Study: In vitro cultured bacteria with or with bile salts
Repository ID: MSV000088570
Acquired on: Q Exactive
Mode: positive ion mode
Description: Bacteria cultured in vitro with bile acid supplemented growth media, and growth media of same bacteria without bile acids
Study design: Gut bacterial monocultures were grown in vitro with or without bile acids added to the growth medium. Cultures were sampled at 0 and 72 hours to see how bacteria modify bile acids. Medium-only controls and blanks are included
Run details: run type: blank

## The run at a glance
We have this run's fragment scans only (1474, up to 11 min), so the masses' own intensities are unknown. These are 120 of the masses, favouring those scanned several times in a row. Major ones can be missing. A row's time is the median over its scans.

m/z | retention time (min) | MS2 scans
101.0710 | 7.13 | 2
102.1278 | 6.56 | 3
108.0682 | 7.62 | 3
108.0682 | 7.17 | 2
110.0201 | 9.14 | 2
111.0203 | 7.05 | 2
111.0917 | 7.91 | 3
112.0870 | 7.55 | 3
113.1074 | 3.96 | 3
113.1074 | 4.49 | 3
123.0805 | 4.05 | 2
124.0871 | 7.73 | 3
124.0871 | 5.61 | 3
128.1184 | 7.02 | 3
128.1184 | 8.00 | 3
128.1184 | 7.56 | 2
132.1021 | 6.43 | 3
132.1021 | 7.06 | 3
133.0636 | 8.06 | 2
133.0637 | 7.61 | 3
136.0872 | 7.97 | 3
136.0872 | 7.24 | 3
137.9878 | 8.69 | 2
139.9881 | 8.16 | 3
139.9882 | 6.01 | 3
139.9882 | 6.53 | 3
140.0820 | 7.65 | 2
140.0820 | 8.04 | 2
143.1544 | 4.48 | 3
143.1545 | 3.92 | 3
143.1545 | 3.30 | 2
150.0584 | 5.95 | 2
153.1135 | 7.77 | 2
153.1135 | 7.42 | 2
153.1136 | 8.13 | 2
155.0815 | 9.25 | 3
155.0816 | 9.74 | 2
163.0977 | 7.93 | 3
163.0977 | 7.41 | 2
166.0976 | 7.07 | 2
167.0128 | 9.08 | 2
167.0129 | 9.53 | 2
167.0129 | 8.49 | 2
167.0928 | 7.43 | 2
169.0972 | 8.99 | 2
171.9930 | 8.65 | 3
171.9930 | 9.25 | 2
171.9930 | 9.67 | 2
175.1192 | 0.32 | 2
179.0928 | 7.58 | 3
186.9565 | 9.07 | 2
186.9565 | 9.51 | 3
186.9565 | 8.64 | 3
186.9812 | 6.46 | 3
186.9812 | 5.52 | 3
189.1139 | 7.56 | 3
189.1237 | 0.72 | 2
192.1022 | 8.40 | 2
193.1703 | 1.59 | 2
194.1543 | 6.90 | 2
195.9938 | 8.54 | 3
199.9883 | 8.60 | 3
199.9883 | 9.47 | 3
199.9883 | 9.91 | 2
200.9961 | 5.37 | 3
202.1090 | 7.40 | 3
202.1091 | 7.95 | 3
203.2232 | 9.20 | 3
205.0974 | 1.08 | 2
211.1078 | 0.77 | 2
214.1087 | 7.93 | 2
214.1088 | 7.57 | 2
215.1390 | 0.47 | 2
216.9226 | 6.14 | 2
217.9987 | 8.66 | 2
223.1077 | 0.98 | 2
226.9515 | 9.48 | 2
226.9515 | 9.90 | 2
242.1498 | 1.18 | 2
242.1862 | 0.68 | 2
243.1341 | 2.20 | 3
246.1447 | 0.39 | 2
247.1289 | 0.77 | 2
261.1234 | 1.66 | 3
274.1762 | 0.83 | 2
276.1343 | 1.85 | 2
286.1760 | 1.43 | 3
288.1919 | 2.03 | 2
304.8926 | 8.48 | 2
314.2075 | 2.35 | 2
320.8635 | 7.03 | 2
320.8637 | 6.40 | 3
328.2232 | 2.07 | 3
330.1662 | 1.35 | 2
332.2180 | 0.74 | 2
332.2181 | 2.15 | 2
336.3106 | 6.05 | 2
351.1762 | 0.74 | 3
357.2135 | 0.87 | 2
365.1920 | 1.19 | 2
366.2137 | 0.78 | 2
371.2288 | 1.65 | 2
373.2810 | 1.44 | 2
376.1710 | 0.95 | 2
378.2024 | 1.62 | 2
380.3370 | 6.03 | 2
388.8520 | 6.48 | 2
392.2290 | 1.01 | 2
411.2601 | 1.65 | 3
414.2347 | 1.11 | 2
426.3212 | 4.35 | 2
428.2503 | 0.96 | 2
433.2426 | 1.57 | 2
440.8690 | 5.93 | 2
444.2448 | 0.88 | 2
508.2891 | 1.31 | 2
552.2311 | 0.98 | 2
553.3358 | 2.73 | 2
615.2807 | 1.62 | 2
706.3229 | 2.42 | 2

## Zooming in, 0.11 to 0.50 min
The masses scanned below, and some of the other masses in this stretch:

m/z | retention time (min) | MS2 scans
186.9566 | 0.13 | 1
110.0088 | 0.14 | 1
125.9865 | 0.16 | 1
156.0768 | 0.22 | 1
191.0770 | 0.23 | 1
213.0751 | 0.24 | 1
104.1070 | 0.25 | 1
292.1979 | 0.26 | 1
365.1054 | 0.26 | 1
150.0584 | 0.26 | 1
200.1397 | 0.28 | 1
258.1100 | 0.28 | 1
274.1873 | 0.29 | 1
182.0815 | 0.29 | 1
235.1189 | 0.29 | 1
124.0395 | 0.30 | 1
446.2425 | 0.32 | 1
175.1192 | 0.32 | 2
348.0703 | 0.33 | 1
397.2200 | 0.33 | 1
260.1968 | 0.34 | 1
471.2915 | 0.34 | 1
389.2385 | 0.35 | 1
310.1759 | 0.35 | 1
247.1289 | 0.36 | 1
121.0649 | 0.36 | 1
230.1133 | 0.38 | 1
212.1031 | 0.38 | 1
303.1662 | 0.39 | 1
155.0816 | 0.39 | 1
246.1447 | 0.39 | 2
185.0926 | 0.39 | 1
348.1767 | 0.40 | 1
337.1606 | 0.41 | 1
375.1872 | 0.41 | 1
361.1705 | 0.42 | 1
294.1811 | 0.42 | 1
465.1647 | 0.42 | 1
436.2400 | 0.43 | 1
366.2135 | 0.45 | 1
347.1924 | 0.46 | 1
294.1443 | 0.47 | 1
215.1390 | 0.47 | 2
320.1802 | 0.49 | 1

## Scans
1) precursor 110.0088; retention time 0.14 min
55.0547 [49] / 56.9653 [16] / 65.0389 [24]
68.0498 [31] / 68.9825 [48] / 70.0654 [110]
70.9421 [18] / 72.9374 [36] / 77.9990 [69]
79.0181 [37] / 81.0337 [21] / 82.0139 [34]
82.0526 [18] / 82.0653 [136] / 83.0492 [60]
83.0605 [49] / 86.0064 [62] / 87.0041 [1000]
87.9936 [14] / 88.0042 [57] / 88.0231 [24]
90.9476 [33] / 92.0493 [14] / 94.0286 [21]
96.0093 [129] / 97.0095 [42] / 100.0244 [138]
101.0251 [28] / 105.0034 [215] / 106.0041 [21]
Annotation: Probably not a sample metabolite as such: magnesium adduct ion, MgC3H4NO2+.

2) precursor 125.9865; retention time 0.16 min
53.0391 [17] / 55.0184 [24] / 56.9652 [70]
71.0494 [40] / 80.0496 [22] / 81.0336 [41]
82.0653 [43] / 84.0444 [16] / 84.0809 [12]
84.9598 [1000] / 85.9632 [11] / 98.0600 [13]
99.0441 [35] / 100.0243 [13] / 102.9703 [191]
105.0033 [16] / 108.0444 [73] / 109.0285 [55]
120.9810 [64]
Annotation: Probably not a sample metabolite as such: calcium adduct ion, CaC3H4NO2+.

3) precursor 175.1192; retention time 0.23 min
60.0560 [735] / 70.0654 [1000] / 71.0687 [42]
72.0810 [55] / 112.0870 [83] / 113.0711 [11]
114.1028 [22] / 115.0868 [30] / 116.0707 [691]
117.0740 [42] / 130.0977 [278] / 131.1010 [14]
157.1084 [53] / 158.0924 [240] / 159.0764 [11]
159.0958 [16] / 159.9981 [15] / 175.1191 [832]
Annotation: Level 2: Arginine | C6H14N4O2 | [M+H]+ | C(CCNC(=N)N)C(N)C(=O)O.
Peak formulas, by exact mass: 175.1191 C6H15N4O2+ (precursor); 158.0924 C6H12N3O2+; 157.1084 C6H13N4O+; 130.0977 C5H12N3O+; 116.0707 C5H10NO2+; 115.0868 C5H11N2O+; 114.1028 C5H12N3+; 113.0711 C5H9N2O+; 112.0870 C5H10N3+; 72.0810 C4H10N+; 70.0654 C4H8N+

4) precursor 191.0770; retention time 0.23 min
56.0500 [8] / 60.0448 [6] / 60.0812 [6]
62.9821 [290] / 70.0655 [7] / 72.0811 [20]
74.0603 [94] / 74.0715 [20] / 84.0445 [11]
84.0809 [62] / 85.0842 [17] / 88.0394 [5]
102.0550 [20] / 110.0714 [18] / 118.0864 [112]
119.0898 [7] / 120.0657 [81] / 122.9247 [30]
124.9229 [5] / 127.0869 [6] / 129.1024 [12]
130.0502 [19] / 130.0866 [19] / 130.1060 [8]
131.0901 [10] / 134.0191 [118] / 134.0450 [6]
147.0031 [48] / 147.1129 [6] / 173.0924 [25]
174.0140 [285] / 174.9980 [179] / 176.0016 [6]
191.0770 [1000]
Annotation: Fragments with one fitting formula: 120.0657 C4H10NO3+, 118.0864 C5H12NO2+, 74.0715 C2H8N3+.

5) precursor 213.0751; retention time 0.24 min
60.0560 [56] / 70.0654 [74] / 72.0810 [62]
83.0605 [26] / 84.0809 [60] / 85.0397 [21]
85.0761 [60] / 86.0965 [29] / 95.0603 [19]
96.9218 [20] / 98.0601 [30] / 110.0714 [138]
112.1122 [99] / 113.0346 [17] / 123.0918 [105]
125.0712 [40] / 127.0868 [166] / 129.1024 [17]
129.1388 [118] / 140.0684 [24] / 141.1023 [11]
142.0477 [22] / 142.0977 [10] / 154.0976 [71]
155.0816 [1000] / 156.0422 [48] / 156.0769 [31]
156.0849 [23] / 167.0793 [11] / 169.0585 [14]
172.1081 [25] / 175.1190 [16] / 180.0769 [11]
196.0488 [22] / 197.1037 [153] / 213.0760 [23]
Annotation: Comes out with scan 3, and the two masses fit one molecule, C6H14N4O2, as [M+H]+ there and [M+K]+ here. [M+K]+ of C6H14N4O2; best candidate, uncertain: Arginine, NC(N)=NCCCC(N)C(=O)O. Class: Carboxylic acids and derivatives. This ion alone may not settle the call.
Peak formulas, by exact mass: 213.0760 C6H14KN4O2+ (precursor); 156.0422 C5H11KNO2+; 127.0868 C6H11N2O+; 110.0714 C5H8N3+; 85.0761 C4H9N2+; 84.0809 C5H10N+; 72.0810 C4H10N+; 70.0654 C4H8N+

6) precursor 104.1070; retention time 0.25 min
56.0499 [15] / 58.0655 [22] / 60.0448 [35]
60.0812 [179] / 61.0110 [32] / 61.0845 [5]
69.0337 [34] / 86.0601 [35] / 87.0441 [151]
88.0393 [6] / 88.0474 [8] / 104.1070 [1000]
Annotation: C5H14NO, seen as [M]+; assigned to Choline, C[N+](C)(C)CCO.

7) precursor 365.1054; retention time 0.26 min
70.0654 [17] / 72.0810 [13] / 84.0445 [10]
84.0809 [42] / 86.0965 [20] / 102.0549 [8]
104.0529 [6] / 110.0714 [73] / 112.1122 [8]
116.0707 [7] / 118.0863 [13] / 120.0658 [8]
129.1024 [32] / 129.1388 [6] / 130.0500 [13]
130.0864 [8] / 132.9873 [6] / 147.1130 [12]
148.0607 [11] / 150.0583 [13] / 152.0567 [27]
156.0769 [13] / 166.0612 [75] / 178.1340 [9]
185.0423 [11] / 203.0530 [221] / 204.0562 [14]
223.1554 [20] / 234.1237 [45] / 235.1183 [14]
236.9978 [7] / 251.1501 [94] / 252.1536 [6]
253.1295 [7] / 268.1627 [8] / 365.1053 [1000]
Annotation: Losses from the precursor: C6H10O5 to 203.0530. Fragments with one fitting formula: 156.0769 C6H10N3O2+, 148.0607 C5H10NO4+, 147.1130 C6H15N2O2+, 130.0500 C5H8NO3+, 129.1024 C6H13N2O+, 118.0863 C5H12NO2+, 110.0714 C5H8N3+, 86.0965 C5H12N+, 84.0809 C5H10N+, 72.0810 C4H10N+, 70.0654 C4H8N+. Commonly read as 110.0714 (histidine immonium), 84.0809 (lysine or pipecolate immonium), though other structures fit.

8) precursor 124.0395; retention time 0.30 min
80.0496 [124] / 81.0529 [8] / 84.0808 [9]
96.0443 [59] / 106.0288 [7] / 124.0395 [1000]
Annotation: Likely nicotinic acid, O=C(O)c1cccnc1 (C6H5NO2, [M+H]+).
Possible structures for C6H5NO2 [M+H]+ (probability): nicotinic acid, O=C(O)c1cccnc1: 88%; something else: 12%
Peak formulas, by exact mass: 124.0395 C6H6NO2+ (precursor); 106.0288 C6H4NO+; 96.0443 C5H6NO+; 80.0496 C5H6N+

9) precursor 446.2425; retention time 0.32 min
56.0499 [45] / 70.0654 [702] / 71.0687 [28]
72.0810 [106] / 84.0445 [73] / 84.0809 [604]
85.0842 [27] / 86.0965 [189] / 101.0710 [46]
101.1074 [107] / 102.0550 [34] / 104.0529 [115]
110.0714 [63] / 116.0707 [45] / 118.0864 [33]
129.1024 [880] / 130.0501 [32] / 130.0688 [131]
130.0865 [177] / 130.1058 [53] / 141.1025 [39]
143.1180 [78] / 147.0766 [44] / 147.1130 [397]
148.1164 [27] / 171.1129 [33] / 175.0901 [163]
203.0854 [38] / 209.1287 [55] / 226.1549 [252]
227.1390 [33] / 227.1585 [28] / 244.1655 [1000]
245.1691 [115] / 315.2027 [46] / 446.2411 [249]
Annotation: Likely formula C19H35N5O5S ([M+H]+, ion C19H36N5O5S+).
Possible structures for C19H35N5O5S [M+H]+ (probability): CSCCC(N)C(=O)NC(C)C(=O)N1CCCC1C(=O)NC(CCCCN)C(=O)O (in silico): 7%; CSCCC(NC(=O)C(C)N)C(=O)N1CCCC1C(=O)NC(CCCCN)C(=O)O (in silico): 3%; something else: 90%
Peak formulas, by exact mass: 446.2411 C19H36N5O5S+ (precursor); 315.2027 C14H27N4O4+; 244.1655 C11H22N3O3+; 226.1549 C11H20N3O2+; 209.1287 C11H17N2O2+; 175.0901 C7H15N2OS+; 147.1130 C6H15N2O2+; 147.0766 C5H11N2O3+; 143.1180 C7H15N2O+; 130.0865 C6H12NO2+; 130.0688 C6H12NS+; 129.1024 C6H13N2O+; 116.0707 C5H10NO2+; 110.0714 C5H8N3+; 104.0529 C4H10NS+; 101.1074 C5H13N2+; 101.0710 C4H9N2O+; 86.0965 C5H12N+; 84.0809 C5H10N+; 84.0445 C4H6NO+; 72.0810 C4H10N+; 70.0654 C4H8N+; 56.0499 C3H6N+

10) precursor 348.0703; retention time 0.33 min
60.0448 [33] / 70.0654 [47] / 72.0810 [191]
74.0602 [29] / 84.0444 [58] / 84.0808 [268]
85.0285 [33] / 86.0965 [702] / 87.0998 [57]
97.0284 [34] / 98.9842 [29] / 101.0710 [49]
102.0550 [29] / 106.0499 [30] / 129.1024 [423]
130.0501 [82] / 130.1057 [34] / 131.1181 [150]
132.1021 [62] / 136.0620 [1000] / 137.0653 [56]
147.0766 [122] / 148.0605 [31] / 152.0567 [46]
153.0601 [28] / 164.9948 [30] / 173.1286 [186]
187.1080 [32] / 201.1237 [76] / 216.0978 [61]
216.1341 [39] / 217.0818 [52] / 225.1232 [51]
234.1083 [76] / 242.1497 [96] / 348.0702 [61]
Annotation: Likely 3'-AMP, Nc1ncnc2c1ncn2C1OC(CO)C(OP(=O)(O)O)C1O or a close isomer (C10H14N5O7P, [M+H]+). Class: Purine nucleotides.
Peak formulas, by exact mass: 348.0702 C10H15N5O7P+ (precursor); 216.0978 C8H14N3O4+; 152.0567 C5H6N5O+; 147.0766 C5H11N2O3+; 136.0620 C5H6N5+; 130.0501 C5H8NO3+; 129.1024 C6H13N2O+; 101.0710 C4H9N2O+; 86.0965 C5H12N+; 84.0808 C5H10N+; 84.0444 C4H6NO+; 72.0810 C4H10N+; 70.0654 C4H8N+

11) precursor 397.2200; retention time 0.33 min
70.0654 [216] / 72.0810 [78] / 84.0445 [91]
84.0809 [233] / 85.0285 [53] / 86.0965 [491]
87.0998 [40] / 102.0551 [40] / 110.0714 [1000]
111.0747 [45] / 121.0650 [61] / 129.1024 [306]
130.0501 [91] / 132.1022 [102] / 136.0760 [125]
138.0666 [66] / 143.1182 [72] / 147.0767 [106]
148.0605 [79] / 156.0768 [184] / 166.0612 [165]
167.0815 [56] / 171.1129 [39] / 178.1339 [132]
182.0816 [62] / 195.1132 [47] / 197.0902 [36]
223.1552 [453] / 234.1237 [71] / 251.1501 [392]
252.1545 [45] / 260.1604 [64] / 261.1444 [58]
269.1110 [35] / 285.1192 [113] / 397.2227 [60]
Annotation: [M+H]+ of C17H28N6O5; a weak lead is CC(C)CC(NC(=O)C(N)Cc1cnc[nH]1)C(=O)NC(CCC(N)=O)C(=O)O or something close to it.
Peak formulas, by exact mass: 397.2227 C17H29N6O5+ (precursor); 285.1192 C11H17N4O5+; 261.1444 C11H21N2O5+; 260.1604 C11H22N3O4+; 251.1501 C12H19N4O2+; 234.1237 C12H16N3O2+; 223.1552 C11H19N4O+; 195.1132 C10H15N2O2+; 182.0816 C9H12NO3+; 178.1339 C10H16N3+; 167.0815 C8H11N2O2+; 166.0612 C7H8N3O2+; 156.0768 C6H10N3O2+; 148.0605 C5H10NO4+; 147.0767 C5H11N2O3+; 143.1182 C7H15N2O+; 138.0666 C6H8N3O+; 136.0760 C8H10NO+; 132.1022 C6H14NO2+; 130.0501 C5H8NO3+; 129.1024 C6H13N2O+; 121.0650 C8H9O+; 110.0714 C5H8N3+; 86.0965 C5H12N+; 85.0285 C4H5O2+; 84.0809 C5H10N+; 84.0445 C4H6NO+; 72.0810 C4H10N+; 70.0654 C4H8N+

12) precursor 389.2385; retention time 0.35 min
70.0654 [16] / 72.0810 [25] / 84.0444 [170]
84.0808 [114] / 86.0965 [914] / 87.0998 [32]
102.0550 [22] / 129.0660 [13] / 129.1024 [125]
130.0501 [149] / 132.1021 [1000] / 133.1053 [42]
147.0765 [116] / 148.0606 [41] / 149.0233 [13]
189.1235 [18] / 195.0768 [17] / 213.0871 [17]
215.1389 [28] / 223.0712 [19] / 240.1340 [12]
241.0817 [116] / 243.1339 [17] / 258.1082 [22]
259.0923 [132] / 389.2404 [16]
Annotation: Best ion formula, uncertain: C17H33N4O6+.
Peak formulas, by exact mass: 389.2404 C17H33N4O6+ (precursor); 259.0923 C10H15N2O6+; 148.0606 C5H10NO4+; 147.0765 C5H11N2O3+; 132.1021 C6H14NO2+; 130.0501 C5H8NO3+; 129.1024 C6H13N2O+; 86.0965 C5H12N+; 84.0808 C5H10N+; 84.0444 C4H6NO+

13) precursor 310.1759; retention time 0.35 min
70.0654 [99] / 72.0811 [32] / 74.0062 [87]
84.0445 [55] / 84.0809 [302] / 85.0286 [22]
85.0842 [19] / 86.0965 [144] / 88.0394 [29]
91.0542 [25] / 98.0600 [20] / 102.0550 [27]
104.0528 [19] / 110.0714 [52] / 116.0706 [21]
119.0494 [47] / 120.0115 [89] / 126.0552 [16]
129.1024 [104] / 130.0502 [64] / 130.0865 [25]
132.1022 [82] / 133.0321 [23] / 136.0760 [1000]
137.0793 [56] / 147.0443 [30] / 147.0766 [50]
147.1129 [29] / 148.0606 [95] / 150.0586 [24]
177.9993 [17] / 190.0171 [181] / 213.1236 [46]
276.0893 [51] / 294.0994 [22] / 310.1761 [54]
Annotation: [M+H]+ of C15H23N3O4; a weak lead is H-Lys-Tyr-OH, NCCCCC(N)C(=O)NC(Cc1ccc(O)cc1)C(=O)O or something close to it.
Possible structures for C15H23N3O4 [M+H]+ (probability): H-Lys-Tyr-OH, NCCCCC(N)C(=O)NC(Cc1ccc(O)cc1)C(=O)O: 39%; tyrosyllysine, NCCCCC(NC(=O)C(N)Cc1ccc(O)cc1)C(=O)O: 16%; something else: 45%
Peak formulas, by exact mass: 310.1761 C15H24N3O4+ (precursor); 213.1236 C10H17N2O3+; 148.0606 C5H10NO4+; 147.0766 C5H11N2O3+; 136.0760 C8H10NO+; 132.1022 C6H14NO2+; 130.0502 C5H8NO3+; 129.1024 C6H13N2O+; 119.0494 C8H7O+; 110.0714 C5H8N3+; 86.0965 C5H12N+; 84.0809 C5H10N+; 84.0445 C4H6NO+; 70.0654 C4H8N+

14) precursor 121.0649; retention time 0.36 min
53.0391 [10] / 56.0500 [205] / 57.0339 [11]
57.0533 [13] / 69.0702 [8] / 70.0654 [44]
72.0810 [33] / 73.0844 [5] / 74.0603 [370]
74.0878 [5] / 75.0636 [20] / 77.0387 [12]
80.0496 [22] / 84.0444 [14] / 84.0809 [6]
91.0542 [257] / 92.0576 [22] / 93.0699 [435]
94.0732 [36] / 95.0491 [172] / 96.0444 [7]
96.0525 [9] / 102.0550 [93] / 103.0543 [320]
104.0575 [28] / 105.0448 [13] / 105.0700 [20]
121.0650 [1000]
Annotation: Losses from the precursor: H2O to 103.0543, CO to 93.0699, CH2O to 91.0542. Fragments with one fitting formula: 103.0543 C8H7+, 95.0491 C6H7O+, 93.0699 C7H9+, 91.0542 C7H7+, 72.0810 C4H10N+. Commonly read as 91.0542 (benzyl or tropylium), though other structures fit.

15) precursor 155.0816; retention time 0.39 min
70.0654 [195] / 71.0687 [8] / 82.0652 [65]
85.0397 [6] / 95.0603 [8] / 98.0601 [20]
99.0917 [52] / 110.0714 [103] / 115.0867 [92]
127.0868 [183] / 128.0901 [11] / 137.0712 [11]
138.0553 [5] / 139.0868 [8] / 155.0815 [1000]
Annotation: Likely Cyclo-prolylglycine, O=C1NCC(=O)N2CCCC12 or a close isomer (C7H10N2O2, [M+H]+). Class: Carboxylic acids and derivatives.
Peak formulas, by exact mass: 155.0815 C7H11N2O2+ (precursor); 137.0712 C7H9N2O+; 127.0868 C6H11N2O+; 99.0917 C5H11N2+; 98.0601 C5H8NO+; 82.0652 C5H8N+; 70.0654 C4H8N+

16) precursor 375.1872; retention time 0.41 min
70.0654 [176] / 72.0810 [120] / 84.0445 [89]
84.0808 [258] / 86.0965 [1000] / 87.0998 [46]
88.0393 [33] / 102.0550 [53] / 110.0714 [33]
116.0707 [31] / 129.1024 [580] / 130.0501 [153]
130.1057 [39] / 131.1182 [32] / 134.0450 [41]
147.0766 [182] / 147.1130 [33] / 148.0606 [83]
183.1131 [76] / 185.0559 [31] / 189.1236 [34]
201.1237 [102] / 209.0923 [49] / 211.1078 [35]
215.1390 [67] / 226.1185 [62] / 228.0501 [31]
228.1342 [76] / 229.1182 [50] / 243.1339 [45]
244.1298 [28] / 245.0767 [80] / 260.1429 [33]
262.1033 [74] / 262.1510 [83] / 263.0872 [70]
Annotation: [M+H]+ of C15H26N4O7; a weak lead is Ile-Glu-Asn, CCC(C)C(N)C(=O)NC(CCC(=O)O)C(=O)NC(CC(N)=O)C(=O)O or something close to it.
Peak formulas, by exact mass: 263.0872 C9H15N2O7+; 262.1033 C9H16N3O6+; 245.0767 C9H13N2O6+; 243.1339 C11H19N2O4+; 229.1182 C10H17N2O4+; 228.1342 C10H18N3O3+; 226.1185 C10H16N3O3+; 215.1390 C10H19N2O3+; 209.0923 C10H13N2O3+; 201.1237 C9H17N2O3+; 183.1131 C9H15N2O2+; 148.0606 C5H10NO4+; 147.0766 C5H11N2O3+; 134.0450 C4H8NO4+; 130.0501 C5H8NO3+; 129.1024 C6H13N2O+; 102.0550 C4H8NO2+; 86.0965 C5H12N+; 84.0808 C5H10N+; 84.0445 C4H6NO+; 72.0810 C4H10N+; 70.0654 C4H8N+

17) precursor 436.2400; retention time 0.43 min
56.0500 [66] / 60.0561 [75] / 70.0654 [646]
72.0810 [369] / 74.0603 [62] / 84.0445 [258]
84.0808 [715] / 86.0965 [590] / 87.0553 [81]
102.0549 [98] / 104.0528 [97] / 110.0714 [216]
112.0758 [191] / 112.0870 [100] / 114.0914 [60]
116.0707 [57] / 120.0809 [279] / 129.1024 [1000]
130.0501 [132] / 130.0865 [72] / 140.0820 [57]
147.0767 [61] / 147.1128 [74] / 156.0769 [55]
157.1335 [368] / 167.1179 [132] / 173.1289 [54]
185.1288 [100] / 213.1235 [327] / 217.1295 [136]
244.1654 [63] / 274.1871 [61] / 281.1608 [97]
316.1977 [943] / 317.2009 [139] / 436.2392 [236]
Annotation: Fragments with one fitting formula: 173.1289 C8H17N2O2+, 167.1179 C9H15N2O+, 157.1335 C8H17N2O+, 156.0769 C6H10N3O2+, 147.1128 C6H15N2O2+, 147.0767 C5H11N2O3+, 140.0820 C6H10N3O+, 130.0865 C6H12NO2+, 130.0501 C5H8NO3+, 129.1024 C6H13N2O+, 120.0809 C8H10N+, 116.0707 C5H10NO2+, 114.0914 C6H12NO+, 112.0870 C5H10N3+, 112.0758 C6H10NO+, 110.0714 C5H8N3+, 102.0549 C4H8NO2+, 87.0553 C3H7N2O+, 86.0965 C5H12N+, 84.0808 C5H10N+, 84.0445 C4H6NO+, 74.0603 C3H8NO+, 72.0810 C4H10N+, 70.0654 C4H8N+, 56.0500 C3H6N+. Commonly read as 120.0809 (phenylalanine immonium), 110.0714 (histidine immonium), 86.0965 (leucine or isoleucine immonium), though other structures fit. Ranked ion formulas (unconfirmed): C17H34N5O8+, score 0.38.

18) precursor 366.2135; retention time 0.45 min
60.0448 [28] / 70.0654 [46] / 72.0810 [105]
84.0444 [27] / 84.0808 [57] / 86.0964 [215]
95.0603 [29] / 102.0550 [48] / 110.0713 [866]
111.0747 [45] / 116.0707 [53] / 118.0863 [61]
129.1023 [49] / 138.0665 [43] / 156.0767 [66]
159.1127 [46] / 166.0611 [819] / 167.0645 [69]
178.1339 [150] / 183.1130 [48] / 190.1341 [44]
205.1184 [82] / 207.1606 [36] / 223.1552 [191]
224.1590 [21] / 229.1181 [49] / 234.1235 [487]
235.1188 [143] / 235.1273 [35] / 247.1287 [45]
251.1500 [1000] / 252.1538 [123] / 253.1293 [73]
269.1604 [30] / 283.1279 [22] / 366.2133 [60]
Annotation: [M+H]+ of C17H27N5O4; a weak lead is CC(C)CC(N)C(=O)NC(Cc1cnc[nH]1)C(=O)N1CCCC1C(=O)O or something close to it.
Possible structures for C17H27N5O4 [M+H]+ (probability): CC(C)CC(N)C(=O)NC(Cc1cnc[nH]1)C(=O)N1CCCC1C(=O)O: 39%; CCC(C)C(N)C(=O)NC(Cc1cnc[nH]1)C(=O)N1CCCC1C(=O)O: 17%; something else: 44%
Peak formulas, by exact mass: 366.2133 C17H28N5O4+ (precursor); 253.1293 C11H17N4O3+; 251.1500 C12H19N4O2+; 235.1188 C11H15N4O2+; 234.1235 C12H16N3O2+; 229.1181 C10H17N2O4+; 223.1552 C11H19N4O+; 205.1184 C8H17N2O4+; 190.1341 C11H16N3+; 183.1130 C9H15N2O2+; 178.1339 C10H16N3+; 166.0611 C7H8N3O2+; 159.1127 C7H15N2O2+; 156.0767 C6H10N3O2+; 138.0665 C6H8N3O+; 129.1023 C6H13N2O+; 118.0863 C5H12NO2+; 116.0707 C5H10NO2+; 110.0713 C5H8N3+; 102.0550 C4H8NO2+; 86.0964 C5H12N+; 84.0808 C5H10N+; 72.0810 C4H10N+; 70.0654 C4H8N+

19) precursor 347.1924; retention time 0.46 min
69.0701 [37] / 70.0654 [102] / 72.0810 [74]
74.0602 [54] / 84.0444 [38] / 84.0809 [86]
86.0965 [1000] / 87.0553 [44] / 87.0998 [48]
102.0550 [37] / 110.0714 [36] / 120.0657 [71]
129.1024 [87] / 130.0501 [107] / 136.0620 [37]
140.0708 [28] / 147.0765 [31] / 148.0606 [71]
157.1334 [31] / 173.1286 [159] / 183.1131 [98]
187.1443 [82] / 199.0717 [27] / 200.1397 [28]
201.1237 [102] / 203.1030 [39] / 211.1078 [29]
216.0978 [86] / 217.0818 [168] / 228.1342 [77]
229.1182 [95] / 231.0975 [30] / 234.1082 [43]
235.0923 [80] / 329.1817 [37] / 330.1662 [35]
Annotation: [M+H]+ of C14H26N4O6; a weak lead is Ile-Asn-Thr, CCC(C)C(N)C(=O)NC(CC(N)=O)C(=O)NC(C(=O)O)C(C)O or something close to it. Class: Polypeptides.
Possible structures for C14H26N4O6 [M+H]+ (probability): Ile-Asn-Thr, CCC(C)C(N)C(=O)NC(CC(N)=O)C(=O)NC(C(=O)O)C(C)O: 42%; Leu-Asn-Thr, CC(C)CC(N)C(=O)NC(CC(N)=O)C(=O)NC(C(=O)O)C(C)O: 7%; something else: 51%
Peak formulas, by exact mass: 235.0923 C8H15N2O6+; 234.1082 C8H16N3O5+; 229.1182 C10H17N2O4+; 228.1342 C10H18N3O3+; 217.0818 C8H13N2O5+; 216.0978 C8H14N3O4+; 201.1237 C9H17N2O3+; 187.1443 C9H19N2O2+; 183.1131 C9H15N2O2+; 173.1286 C8H17N2O2+; 148.0606 C5H10NO4+; 130.0501 C5H8NO3+; 129.1024 C6H13N2O+; 120.0657 C4H10NO3+; 87.0553 C3H7N2O+; 86.0965 C5H12N+; 84.0809 C5H10N+; 74.0602 C3H8NO+; 72.0810 C4H10N+; 70.0654 C4H8N+

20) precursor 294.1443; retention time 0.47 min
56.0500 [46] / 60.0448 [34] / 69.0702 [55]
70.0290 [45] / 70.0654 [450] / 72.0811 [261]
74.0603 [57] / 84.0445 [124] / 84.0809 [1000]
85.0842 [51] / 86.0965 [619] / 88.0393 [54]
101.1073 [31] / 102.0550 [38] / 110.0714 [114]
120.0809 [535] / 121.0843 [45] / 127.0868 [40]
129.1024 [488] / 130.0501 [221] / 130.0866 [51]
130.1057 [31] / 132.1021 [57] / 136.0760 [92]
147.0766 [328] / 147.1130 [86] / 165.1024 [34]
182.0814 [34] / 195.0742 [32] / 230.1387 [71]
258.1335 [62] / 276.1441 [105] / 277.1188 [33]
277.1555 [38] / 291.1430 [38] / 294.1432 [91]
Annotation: Likely Phe-Gln, NC(=O)CCC(NC(=O)C(N)Cc1ccccc1)C(=O)O or a close isomer (C14H19N3O4, [M+H]+). Class: Carboxylic acids and derivatives.
Possible structures for C14H19N3O4 [M+H]+ (probability): Phe-Gln, NC(=O)CCC(NC(=O)C(N)Cc1ccccc1)C(=O)O: 40%; something else: 60%
Peak formulas, by exact mass: 294.1432 C14H20N3O4+ (precursor); 147.1130 C6H15N2O2+; 147.0766 C5H11N2O3+; 136.0760 C8H10NO+; 132.1021 C6H14NO2+; 130.0866 C6H12NO2+; 130.0501 C5H8NO3+; 129.1024 C6H13N2O+; 127.0868 C6H11N2O+; 120.0809 C8H10N+; 110.0714 C5H8N3+; 88.0393 C3H6NO2+; 86.0965 C5H12N+; 84.0809 C5H10N+; 84.0445 C4H6NO+; 74.0603 C3H8NO+; 72.0811 C4H10N+; 70.0654 C4H8N+; 70.0290 C3H4NO+; 69.0702 C5H9+; 56.0500 C3H6N+

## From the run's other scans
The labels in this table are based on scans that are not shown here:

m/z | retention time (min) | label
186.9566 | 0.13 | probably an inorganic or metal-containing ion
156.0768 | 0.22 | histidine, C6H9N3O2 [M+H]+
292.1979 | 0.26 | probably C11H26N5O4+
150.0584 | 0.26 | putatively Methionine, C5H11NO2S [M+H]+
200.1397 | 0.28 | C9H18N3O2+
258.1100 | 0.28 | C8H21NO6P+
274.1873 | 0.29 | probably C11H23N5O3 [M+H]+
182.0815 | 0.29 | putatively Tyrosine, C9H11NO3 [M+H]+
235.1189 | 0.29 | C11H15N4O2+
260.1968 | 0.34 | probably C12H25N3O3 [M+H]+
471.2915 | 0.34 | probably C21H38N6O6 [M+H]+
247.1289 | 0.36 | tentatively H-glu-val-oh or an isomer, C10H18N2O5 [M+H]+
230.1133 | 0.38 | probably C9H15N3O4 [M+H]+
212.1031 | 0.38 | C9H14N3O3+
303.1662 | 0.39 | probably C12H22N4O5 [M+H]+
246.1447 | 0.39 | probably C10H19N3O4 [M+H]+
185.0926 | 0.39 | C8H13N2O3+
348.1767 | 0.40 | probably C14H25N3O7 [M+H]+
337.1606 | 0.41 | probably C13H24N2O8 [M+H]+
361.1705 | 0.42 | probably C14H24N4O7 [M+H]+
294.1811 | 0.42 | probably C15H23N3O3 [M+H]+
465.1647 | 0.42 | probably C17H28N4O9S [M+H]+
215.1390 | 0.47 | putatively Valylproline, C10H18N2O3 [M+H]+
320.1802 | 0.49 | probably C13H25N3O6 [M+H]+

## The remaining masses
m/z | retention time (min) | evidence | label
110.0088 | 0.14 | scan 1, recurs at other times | probably a magnesium adduct ion (perhaps background, or a peak's tail)
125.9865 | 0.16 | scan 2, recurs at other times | probably a calcium adduct ion (perhaps background, or a peak's tail)
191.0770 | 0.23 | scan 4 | not assigned
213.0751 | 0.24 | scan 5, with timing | probably [M+K]+ of the molecule that gives 175.1192 (putatively Arginine)
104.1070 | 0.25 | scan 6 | likely Choline, C5H14NO [M]+
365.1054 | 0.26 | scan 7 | not assigned
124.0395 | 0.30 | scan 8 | likely nicotinic acid, C6H5NO2 [M+H]+
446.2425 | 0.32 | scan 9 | probably C19H35N5O5S [M+H]+
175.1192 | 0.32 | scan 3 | putatively Arginine, C6H14N4O2 [M+H]+
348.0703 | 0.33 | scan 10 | likely 3'-AMP or an isomer, C10H14N5O7P [M+H]+
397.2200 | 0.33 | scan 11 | tentatively CC(C)CC(NC(=O)C(N)Cc1cnc[nH]1)C(=O)NC(CCC(N)=O)C(=O)O or an isomer, C17H28N6O5 [M+H]+
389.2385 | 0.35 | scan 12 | tentatively C17H33N4O6+
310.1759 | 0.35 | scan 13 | tentatively H-Lys-Tyr-OH or an isomer, C15H23N3O4 [M+H]+
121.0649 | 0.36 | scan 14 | not assigned
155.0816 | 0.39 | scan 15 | likely Cyclo-prolylglycine or an isomer, C7H10N2O2 [M+H]+
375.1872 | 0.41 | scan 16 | tentatively Ile-Glu-Asn or an isomer, C15H26N4O7 [M+H]+
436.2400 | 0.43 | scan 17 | not assigned
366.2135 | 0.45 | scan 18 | tentatively CC(C)CC(N)C(=O)NC(Cc1cnc[nH]1)C(=O)N1CCCC1C(=O)O or an isomer, C17H27N5O4 [M+H]+
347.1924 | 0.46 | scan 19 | tentatively Ile-Asn-Thr or an isomer, C14H26N4O6 [M+H]+
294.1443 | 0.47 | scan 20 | likely Phe-Gln or an isomer, C14H19N3O4 [M+H]+

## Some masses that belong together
- At 0.32 min, 2 masses probably come from one molecule, putatively Arginine (C6H14N4O2): 175.1192 [M+H]+ and 213.0751 [M+K]+.